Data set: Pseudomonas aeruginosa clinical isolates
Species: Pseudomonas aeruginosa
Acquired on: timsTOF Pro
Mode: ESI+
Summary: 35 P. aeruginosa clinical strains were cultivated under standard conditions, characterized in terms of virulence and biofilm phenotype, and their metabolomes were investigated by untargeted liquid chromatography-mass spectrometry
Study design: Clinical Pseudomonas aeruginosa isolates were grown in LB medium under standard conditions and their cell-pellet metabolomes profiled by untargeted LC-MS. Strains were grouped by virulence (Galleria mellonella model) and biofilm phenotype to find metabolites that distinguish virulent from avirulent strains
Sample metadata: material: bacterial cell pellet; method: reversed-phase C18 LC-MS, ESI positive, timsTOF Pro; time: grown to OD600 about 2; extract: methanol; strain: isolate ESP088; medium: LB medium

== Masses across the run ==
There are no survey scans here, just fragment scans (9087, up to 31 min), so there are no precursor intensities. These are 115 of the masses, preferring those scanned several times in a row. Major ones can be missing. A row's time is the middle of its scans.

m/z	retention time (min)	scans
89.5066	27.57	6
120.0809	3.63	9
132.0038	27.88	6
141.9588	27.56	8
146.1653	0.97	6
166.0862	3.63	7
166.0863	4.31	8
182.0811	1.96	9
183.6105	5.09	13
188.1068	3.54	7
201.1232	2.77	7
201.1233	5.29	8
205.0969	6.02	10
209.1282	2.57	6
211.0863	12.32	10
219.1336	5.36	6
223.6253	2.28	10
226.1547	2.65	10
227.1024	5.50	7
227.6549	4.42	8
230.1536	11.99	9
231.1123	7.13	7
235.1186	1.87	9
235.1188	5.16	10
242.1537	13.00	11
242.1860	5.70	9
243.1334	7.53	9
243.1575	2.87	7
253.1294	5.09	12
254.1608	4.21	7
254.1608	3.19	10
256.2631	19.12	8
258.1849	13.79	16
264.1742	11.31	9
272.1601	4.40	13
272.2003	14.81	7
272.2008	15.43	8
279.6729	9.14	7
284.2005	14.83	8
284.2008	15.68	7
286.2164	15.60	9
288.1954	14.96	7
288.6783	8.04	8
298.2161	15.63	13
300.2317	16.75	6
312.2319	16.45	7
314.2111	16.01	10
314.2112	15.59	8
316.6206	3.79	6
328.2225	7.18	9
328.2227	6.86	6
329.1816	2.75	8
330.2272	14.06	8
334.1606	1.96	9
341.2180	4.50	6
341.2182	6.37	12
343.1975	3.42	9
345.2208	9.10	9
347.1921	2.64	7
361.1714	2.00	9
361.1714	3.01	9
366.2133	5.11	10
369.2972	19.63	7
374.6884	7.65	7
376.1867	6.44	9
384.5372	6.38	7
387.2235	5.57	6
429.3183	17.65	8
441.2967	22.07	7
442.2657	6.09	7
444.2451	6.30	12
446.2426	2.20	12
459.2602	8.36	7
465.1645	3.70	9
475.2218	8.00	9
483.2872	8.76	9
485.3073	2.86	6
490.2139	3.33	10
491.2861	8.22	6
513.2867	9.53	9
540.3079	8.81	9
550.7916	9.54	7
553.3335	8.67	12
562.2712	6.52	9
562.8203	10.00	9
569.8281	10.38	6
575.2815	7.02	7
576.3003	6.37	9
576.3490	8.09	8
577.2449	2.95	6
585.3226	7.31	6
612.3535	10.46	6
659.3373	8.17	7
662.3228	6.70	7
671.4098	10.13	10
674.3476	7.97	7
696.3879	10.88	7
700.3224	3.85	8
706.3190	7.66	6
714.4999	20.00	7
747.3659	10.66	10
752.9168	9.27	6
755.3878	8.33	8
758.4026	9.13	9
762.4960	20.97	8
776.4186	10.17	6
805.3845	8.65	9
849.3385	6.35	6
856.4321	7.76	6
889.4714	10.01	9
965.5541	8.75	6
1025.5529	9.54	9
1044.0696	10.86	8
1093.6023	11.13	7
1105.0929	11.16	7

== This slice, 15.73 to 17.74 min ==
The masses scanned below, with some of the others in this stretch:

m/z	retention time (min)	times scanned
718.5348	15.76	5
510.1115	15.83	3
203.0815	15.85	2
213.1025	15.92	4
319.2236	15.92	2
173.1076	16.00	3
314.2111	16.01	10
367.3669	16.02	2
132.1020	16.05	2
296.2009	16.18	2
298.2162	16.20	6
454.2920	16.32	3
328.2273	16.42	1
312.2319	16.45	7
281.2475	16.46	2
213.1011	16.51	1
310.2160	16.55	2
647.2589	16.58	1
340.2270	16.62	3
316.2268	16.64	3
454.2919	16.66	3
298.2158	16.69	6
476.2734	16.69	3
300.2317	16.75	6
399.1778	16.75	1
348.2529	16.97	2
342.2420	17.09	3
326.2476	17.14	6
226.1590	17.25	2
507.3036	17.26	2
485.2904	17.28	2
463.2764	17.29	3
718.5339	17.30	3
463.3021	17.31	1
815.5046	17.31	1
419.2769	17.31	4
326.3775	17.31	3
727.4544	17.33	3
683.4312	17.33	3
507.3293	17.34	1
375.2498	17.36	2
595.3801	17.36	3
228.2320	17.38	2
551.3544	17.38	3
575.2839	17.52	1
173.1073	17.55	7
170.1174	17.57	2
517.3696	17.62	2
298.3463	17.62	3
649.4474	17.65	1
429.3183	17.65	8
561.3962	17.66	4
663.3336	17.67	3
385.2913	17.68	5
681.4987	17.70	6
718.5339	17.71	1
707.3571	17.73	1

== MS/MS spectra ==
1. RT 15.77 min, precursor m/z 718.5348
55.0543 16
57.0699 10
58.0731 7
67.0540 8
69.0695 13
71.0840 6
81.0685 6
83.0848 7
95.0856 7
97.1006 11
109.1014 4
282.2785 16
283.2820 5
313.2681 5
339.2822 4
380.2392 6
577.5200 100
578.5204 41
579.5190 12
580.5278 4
A weak lead: PE 34:1, C39H76NO8P, [M+H]+. A better scan would help confirm this. Estimated probability 0.64.
Peak formulas, by exact mass:
  577.5200 = C37H69O4+
  282.2785 = C18H36NO+
  109.1014 = C8H13+
  97.1006 = C7H13+
  95.0856 = C7H11+
  83.0848 = C6H11+
  69.0695 = C5H9+
  67.0540 = C5H7+
  57.0699 = C4H9+
  55.0543 = C4H7+

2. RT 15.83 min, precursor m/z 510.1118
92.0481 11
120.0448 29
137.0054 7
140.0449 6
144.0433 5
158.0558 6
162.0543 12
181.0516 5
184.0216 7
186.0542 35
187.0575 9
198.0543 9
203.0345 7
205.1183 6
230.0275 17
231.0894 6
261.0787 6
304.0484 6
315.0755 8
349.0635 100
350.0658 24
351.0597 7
Fragments with one fitting formula: 140.0449 C5H6N3O2+. Formula candidates: C22H19F3N3O8+, score 0.17; C28H20N3O5S+, score 0.12.

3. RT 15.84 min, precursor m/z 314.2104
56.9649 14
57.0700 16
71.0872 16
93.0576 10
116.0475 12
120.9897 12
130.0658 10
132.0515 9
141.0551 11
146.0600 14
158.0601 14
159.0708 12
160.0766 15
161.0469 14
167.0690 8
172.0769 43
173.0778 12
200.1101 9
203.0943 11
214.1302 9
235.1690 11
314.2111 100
Best ion formula, uncertain: C20H28NO2+.

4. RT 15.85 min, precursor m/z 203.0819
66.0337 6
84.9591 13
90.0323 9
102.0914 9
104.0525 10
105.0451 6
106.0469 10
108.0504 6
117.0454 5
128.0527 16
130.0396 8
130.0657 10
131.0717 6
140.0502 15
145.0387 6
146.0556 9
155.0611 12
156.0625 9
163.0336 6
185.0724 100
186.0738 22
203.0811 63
Ion formula C11H11N2O2+; adduct and structure open.

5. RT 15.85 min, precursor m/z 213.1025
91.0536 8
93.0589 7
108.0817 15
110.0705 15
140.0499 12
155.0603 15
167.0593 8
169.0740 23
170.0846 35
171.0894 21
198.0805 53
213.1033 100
Ion formula C13H13N2O+; adduct and structure open. A better scan would help confirm this.

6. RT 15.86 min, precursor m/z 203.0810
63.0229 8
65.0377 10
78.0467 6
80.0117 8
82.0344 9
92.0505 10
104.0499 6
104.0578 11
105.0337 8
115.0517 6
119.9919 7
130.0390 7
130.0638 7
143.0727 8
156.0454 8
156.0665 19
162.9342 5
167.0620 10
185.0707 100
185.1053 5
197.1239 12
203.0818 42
Tentatively Vasicinone, O=c1c2ccccc2nc2n1CCC2O (C11H10N2O2, [M+H]+). Estimated probability 0.56.
Peak formulas, by exact mass:
  203.0818 = C11H11N2O2+ (precursor)
  185.0707 = C11H9N2O+ loss of H2O
  156.0454 = C10H6NO+ loss of CH5NO
  105.0337 = C7H5O+ loss of C4H6N2O
  104.0499 = C7H6N+ loss of C4H5NO2
  92.0505 = C6H6N+
  65.0377 = C5H5+
  63.0229 = C5H3+
Possible structures for C11H10N2O2 [M+H]+ (probability):
  Vasicinone, O=c1c2ccccc2nc2n1CCC2O, p=0.56
  something else, p=0.44

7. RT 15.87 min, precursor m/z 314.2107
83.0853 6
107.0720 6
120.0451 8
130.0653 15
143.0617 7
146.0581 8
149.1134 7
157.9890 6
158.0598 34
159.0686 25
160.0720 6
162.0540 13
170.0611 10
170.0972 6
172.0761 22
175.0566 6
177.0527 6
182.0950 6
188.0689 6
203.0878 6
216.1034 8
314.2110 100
Ion formula C20H28NO2+; adduct and structure open. A better scan would help confirm this.

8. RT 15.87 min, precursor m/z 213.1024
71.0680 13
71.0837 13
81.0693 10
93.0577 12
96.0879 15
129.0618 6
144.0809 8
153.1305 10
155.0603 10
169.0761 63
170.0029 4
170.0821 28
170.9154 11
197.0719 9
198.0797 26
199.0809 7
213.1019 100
Likely formula C13H12N2O ([M+H]+, ion C13H13N2O+). A better scan would help confirm this. Estimated probability 0.86.
Peak formulas, by exact mass:
  213.1019 = C13H13N2O+ (precursor)
  198.0797 = C12H10N2O+•
  197.0719 = C12H9N2O+ loss of CH4
  169.0761 = C11H9N2+ loss of C2H4O
  155.0603 = C10H7N2+ loss of C3H6O
  144.0809 = C10H10N+ loss of C3H3NO
  93.0577 = C6H7N+•
  81.0693 = C6H9+
Possible structures for C13H12N2O [M+H]+ (probability):
  Harmine, COc1ccc2c(c1)[nH]c1c(C)nccc12, p=0.39
  6-Methoxyharman, COc1ccc2[nH]c3c(C)nccc3c2c1, p=0.12
  7-methoxy-1-methyl-2H-pyrido[3,4-b]indole, COc1ccc2c3cc[nH]c(C)c-3nc2c1, p=0.05
  something else, p=0.44

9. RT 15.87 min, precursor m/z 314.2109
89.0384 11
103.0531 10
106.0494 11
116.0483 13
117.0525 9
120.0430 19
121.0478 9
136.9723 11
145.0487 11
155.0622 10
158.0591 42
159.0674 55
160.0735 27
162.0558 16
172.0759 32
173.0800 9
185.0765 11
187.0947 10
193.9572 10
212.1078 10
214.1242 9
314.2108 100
Likely formula C20H27NO2 ([M+H]+, ion C20H28NO2+).

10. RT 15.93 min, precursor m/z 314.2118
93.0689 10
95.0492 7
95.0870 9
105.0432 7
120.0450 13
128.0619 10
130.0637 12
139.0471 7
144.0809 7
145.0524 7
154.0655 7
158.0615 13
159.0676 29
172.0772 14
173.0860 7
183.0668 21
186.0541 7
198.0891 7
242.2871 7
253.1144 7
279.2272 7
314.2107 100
Likely formula C20H27NO2 ([M+H]+, ion C20H28NO2+).

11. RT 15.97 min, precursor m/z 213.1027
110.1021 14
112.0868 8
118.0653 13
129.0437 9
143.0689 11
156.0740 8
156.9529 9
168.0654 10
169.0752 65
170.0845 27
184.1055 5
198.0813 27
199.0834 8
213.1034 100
Likely formula C13H12N2O ([M+H]+, ion C13H13N2O+). A better scan would help confirm this. Estimated probability 0.81.
Peak formulas, by exact mass:
  213.1034 = C13H13N2O+ (precursor)
  170.0845 = C11H10N2+•
  169.0752 = C11H9N2+ loss of C2H4O
  118.0653 = C8H8N+ loss of C5H5NO
Possible structures for C13H12N2O [M+H]+ (probability):
  Harmine, COc1ccc2c(c1)[nH]c1c(C)nccc12, p=0.27
  6-Methoxyharman, COc1ccc2[nH]c3c(C)nccc3c2c1, p=0.05
  something else, p=0.68

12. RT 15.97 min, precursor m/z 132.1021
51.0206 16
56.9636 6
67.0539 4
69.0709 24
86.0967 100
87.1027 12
Likely Isoleucine, CCC(C)C(N)C(=O)O or a close isomer (C6H13NO2, [M+H]+). Estimated probability 0.78. Class: Carboxylic acids and derivatives. A better scan would help confirm this.
Peak formulas, by exact mass:
  86.0967 = C5H12N+ loss of CH2O2
  69.0709 = C5H9+ loss of CH5NO2
  67.0539 = C5H7+

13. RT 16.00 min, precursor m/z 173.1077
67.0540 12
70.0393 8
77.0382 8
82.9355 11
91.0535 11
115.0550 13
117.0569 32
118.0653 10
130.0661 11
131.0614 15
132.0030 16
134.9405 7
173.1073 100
Best ion formula, uncertain: C11H13N2+. A better scan would help confirm this. Estimated probability 0.88.
Peak formulas, by exact mass:
  173.1073 = C11H13N2+ (precursor)
  131.0614 = C8H7N2+ loss of C3H6
  130.0661 = C9H8N+ loss of C2H5N
  118.0653 = C8H8N+ loss of C3H5N
  117.0569 = C8H7N+•
  115.0550 = C9H7+ loss of C2H6N2
  91.0535 = C7H7+ loss of C4H6N2
  77.0382 = C6H5+ loss of C5H8N2
  67.0540 = C5H7+

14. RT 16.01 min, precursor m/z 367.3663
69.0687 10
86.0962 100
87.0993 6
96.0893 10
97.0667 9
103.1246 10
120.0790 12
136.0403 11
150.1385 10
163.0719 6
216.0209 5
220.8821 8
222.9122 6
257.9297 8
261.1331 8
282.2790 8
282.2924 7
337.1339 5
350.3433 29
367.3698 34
Likely the lipid FA 18:1 amide of cadaverine (C23H46N2O, [M+H]+). Estimated probability 0.70.
Peak formulas, by exact mass:
  367.3698 = C23H47N2O+ (precursor)
  350.3433 = C23H44NO+ loss of NH3
  282.2790 = C18H36NO+ loss of C5H11N
  86.0962 = C5H12N+

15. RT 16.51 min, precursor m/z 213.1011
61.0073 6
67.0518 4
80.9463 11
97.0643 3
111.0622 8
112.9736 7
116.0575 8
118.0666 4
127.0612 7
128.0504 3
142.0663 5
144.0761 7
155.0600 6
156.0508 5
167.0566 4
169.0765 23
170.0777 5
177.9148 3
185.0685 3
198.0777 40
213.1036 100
Ion formula C13H13N2O+; adduct and structure open. A better scan would help confirm this.

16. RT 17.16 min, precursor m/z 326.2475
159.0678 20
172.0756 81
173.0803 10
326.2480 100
Likely formula C22H31NO ([M+H]+, ion C22H32NO+). Estimated probability 0.95.
Peak formulas, by exact mass:
  326.2480 = C22H32NO+ (precursor)
  172.0756 = C11H10NO+
  159.0678 = C10H9NO+•

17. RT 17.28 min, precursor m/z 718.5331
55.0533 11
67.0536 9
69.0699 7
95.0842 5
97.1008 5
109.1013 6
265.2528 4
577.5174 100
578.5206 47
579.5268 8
Level 3: PE 34:1 | C39H76NO8P | [M+H]+.
Peak formulas, by exact mass:
  577.5174 = C37H69O4+
  265.2528 = C18H33O+
  109.1013 = C8H13+
  97.1008 = C7H13+
  69.0699 = C5H9+
  67.0536 = C5H7+
  55.0533 = C4H7+

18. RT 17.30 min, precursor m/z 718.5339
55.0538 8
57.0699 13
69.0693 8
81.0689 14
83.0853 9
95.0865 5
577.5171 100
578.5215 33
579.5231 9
[M+H]+ of PE 34:1, C39H76NO8P (rule-based lipid annotation). Only the total of carbons and double bonds is known.
Peak formulas, by exact mass:
  577.5171 = C37H69O4+
  95.0865 = C7H11+
  83.0853 = C6H11+
  69.0693 = C5H9+
  57.0699 = C4H9+
  55.0538 = C4H7+

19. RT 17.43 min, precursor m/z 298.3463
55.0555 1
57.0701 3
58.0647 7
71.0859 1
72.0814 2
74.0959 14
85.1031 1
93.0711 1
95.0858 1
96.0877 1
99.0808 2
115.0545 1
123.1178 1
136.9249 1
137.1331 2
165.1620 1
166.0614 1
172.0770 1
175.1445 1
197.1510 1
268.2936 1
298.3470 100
Ion formula C20H44N+; adduct and structure open. Estimated probability 1.00. Class: Organonitrogen compounds.
Peak formulas, by exact mass:
  298.3470 = C20H44N+ (precursor)
  74.0959 = C4H12N+
  72.0814 = C4H10N+
  71.0859 = C5H11+
  58.0647 = C3H8N+
  57.0701 = C4H9+

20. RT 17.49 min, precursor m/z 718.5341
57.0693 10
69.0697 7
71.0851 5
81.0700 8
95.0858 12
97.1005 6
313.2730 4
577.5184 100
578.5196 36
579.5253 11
phosphatidylethanolamine; PE 34:1; C39H76NO8P; [M+H]+.
Peak formulas, by exact mass:
  577.5184 = C37H69O4+
  313.2730 = C19H37O3+
  97.1005 = C7H13+
  95.0858 = C7H11+
  81.0700 = C6H9+
  71.0851 = C5H11+
  69.0697 = C5H9+
  57.0693 = C4H9+

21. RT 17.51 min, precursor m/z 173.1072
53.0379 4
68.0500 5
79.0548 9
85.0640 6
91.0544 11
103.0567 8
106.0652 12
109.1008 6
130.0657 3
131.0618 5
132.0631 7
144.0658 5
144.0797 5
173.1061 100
Ion formula C11H13N2+; adduct and structure open. Estimated probability 0.99.
Peak formulas, by exact mass:
  173.1061 = C11H13N2+ (precursor)
  130.0657 = C9H8N+ loss of C2H5N
  106.0652 = C7H8N+ loss of C4H5N
  91.0544 = C7H7+ loss of C4H6N2
  79.0548 = C6H7+ loss of C5H6N2
  68.0500 = C4H6N+
  53.0379 = C4H5+

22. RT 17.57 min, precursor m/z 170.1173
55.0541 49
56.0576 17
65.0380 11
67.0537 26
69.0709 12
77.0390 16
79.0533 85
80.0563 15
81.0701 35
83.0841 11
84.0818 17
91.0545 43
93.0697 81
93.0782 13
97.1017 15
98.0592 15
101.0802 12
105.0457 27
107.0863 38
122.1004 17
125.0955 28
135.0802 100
Ion formula C9H16NO2+; adduct and structure open. Estimated probability 0.93.
Peak formulas, by exact mass:
  135.0802 = C9H11O+ loss of H2O + NH3
  125.0955 = C8H13O+ loss of CH3NO
  107.0863 = C8H11+ loss of CH5NO2
  98.0592 = C5H8NO+ loss of C4H8O
  97.1017 = C7H13+ loss of C2H3NO2
  93.0697 = C7H9+ loss of C2H7NO2
  91.0545 = C7H7+
  81.0701 = C6H9+ loss of C3H7NO2
  79.0533 = C6H7+ loss of C3H9NO2
  77.0390 = C6H5+
  67.0537 = C5H7+
  65.0380 = C5H5+
  55.0541 = C4H7+

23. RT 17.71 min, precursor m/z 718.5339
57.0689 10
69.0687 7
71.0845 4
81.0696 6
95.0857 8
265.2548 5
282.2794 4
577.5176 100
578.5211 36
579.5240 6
[M+H]+ of PE 34:1, C39H76NO8P (rule-based lipid annotation). Only the total of carbons and double bonds is known.
Peak formulas, by exact mass:
  577.5176 = C37H69O4+
  282.2794 = C18H36NO+
  95.0857 = C7H11+
  81.0696 = C6H9+
  57.0689 = C4H9+

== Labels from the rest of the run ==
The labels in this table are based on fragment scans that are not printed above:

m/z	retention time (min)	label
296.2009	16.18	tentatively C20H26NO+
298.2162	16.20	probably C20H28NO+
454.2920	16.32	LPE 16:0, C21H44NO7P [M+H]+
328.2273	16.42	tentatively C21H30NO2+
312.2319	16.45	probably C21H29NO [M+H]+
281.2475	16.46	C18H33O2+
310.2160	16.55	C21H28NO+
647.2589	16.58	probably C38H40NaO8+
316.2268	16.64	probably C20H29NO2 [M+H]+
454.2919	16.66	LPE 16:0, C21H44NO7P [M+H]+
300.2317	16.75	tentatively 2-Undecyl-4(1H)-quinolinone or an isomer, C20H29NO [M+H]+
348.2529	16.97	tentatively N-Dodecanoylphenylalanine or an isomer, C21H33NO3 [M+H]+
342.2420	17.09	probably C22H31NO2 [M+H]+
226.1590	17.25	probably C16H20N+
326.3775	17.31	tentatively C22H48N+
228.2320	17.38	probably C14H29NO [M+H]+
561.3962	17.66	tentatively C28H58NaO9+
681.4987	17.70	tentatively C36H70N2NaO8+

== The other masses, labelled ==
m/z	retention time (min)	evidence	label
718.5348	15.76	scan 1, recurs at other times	tentatively PE 34:1, C39H76NO8P [M+H]+ (perhaps background, or a peak's tail)
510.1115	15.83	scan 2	unknown
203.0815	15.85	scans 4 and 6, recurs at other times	tentatively Vasicinone, C11H10N2O2 [M+H]+ (perhaps background, or a peak's tail)
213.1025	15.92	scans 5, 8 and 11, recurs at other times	probably C13H12N2O [M+H]+ (perhaps background, or a peak's tail)
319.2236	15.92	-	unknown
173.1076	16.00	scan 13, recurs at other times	tentatively C11H13N2+ (perhaps background, or a peak's tail)
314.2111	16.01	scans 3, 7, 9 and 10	probably C20H27NO2 [M+H]+
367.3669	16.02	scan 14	likely FA 18:1 amide of cadaverine, C23H46N2O [M+H]+
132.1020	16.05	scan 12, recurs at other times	likely Isoleucine or an isomer, C6H13NO2 [M+H]+ (perhaps background, or a peak's tail)
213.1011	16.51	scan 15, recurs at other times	probably C13H13N2O+ (perhaps background, or a peak's tail)
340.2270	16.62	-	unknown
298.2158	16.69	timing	probably [M+H-H2O]+ of the molecule that gives 316.2268 (C20H29NO2)
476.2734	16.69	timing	probably [M+Na]+ of the molecule that gives 454.2919 (LPE 16:0)
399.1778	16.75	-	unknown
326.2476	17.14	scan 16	probably C22H31NO [M+H]+
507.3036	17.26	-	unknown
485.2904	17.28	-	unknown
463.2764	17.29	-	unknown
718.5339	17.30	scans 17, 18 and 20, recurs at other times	PE 34:1, C39H76NO8P [M+H]+ (perhaps background, or a peak's tail)
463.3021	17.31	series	likely an ethoxylated polymer, in a series with steps of C2H4O
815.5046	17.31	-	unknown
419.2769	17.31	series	likely an ethoxylated polymer, in a series with steps of C2H4O
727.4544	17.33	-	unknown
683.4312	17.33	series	likely an ethoxylated polymer, in a series with steps of C2H4O
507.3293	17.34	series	likely an ethoxylated polymer, in a series with steps of C2H4O
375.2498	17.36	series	likely an ethoxylated polymer, in a series with steps of C2H4O
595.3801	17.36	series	likely an ethoxylated polymer, in a series with steps of C2H4O
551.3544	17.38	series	likely an ethoxylated polymer, in a series with steps of C2H4O
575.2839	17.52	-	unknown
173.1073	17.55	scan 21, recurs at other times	C11H13N2+ (perhaps background, or a peak's tail)
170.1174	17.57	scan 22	C9H16NO2+
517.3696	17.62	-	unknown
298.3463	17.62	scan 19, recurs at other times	C20H44N+ (perhaps background, or a peak's tail)
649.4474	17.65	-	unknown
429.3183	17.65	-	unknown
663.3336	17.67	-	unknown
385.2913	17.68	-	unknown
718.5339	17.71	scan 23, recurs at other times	PE 34:1, C39H76NO8P [M+H]+ (perhaps background, or a peak's tail)
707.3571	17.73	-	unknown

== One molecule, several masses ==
- At 16.64 min, 2 masses probably come from one molecule, C20H29NO2: 316.2268 [M+H]+ and 298.2158 [M+H-H2O]+.
- At 16.66 min, 2 masses probably come from one molecule, LPE 16:0 (C21H44NO7P): 454.2919 [M+H]+ and 476.2734 [M+Na]+.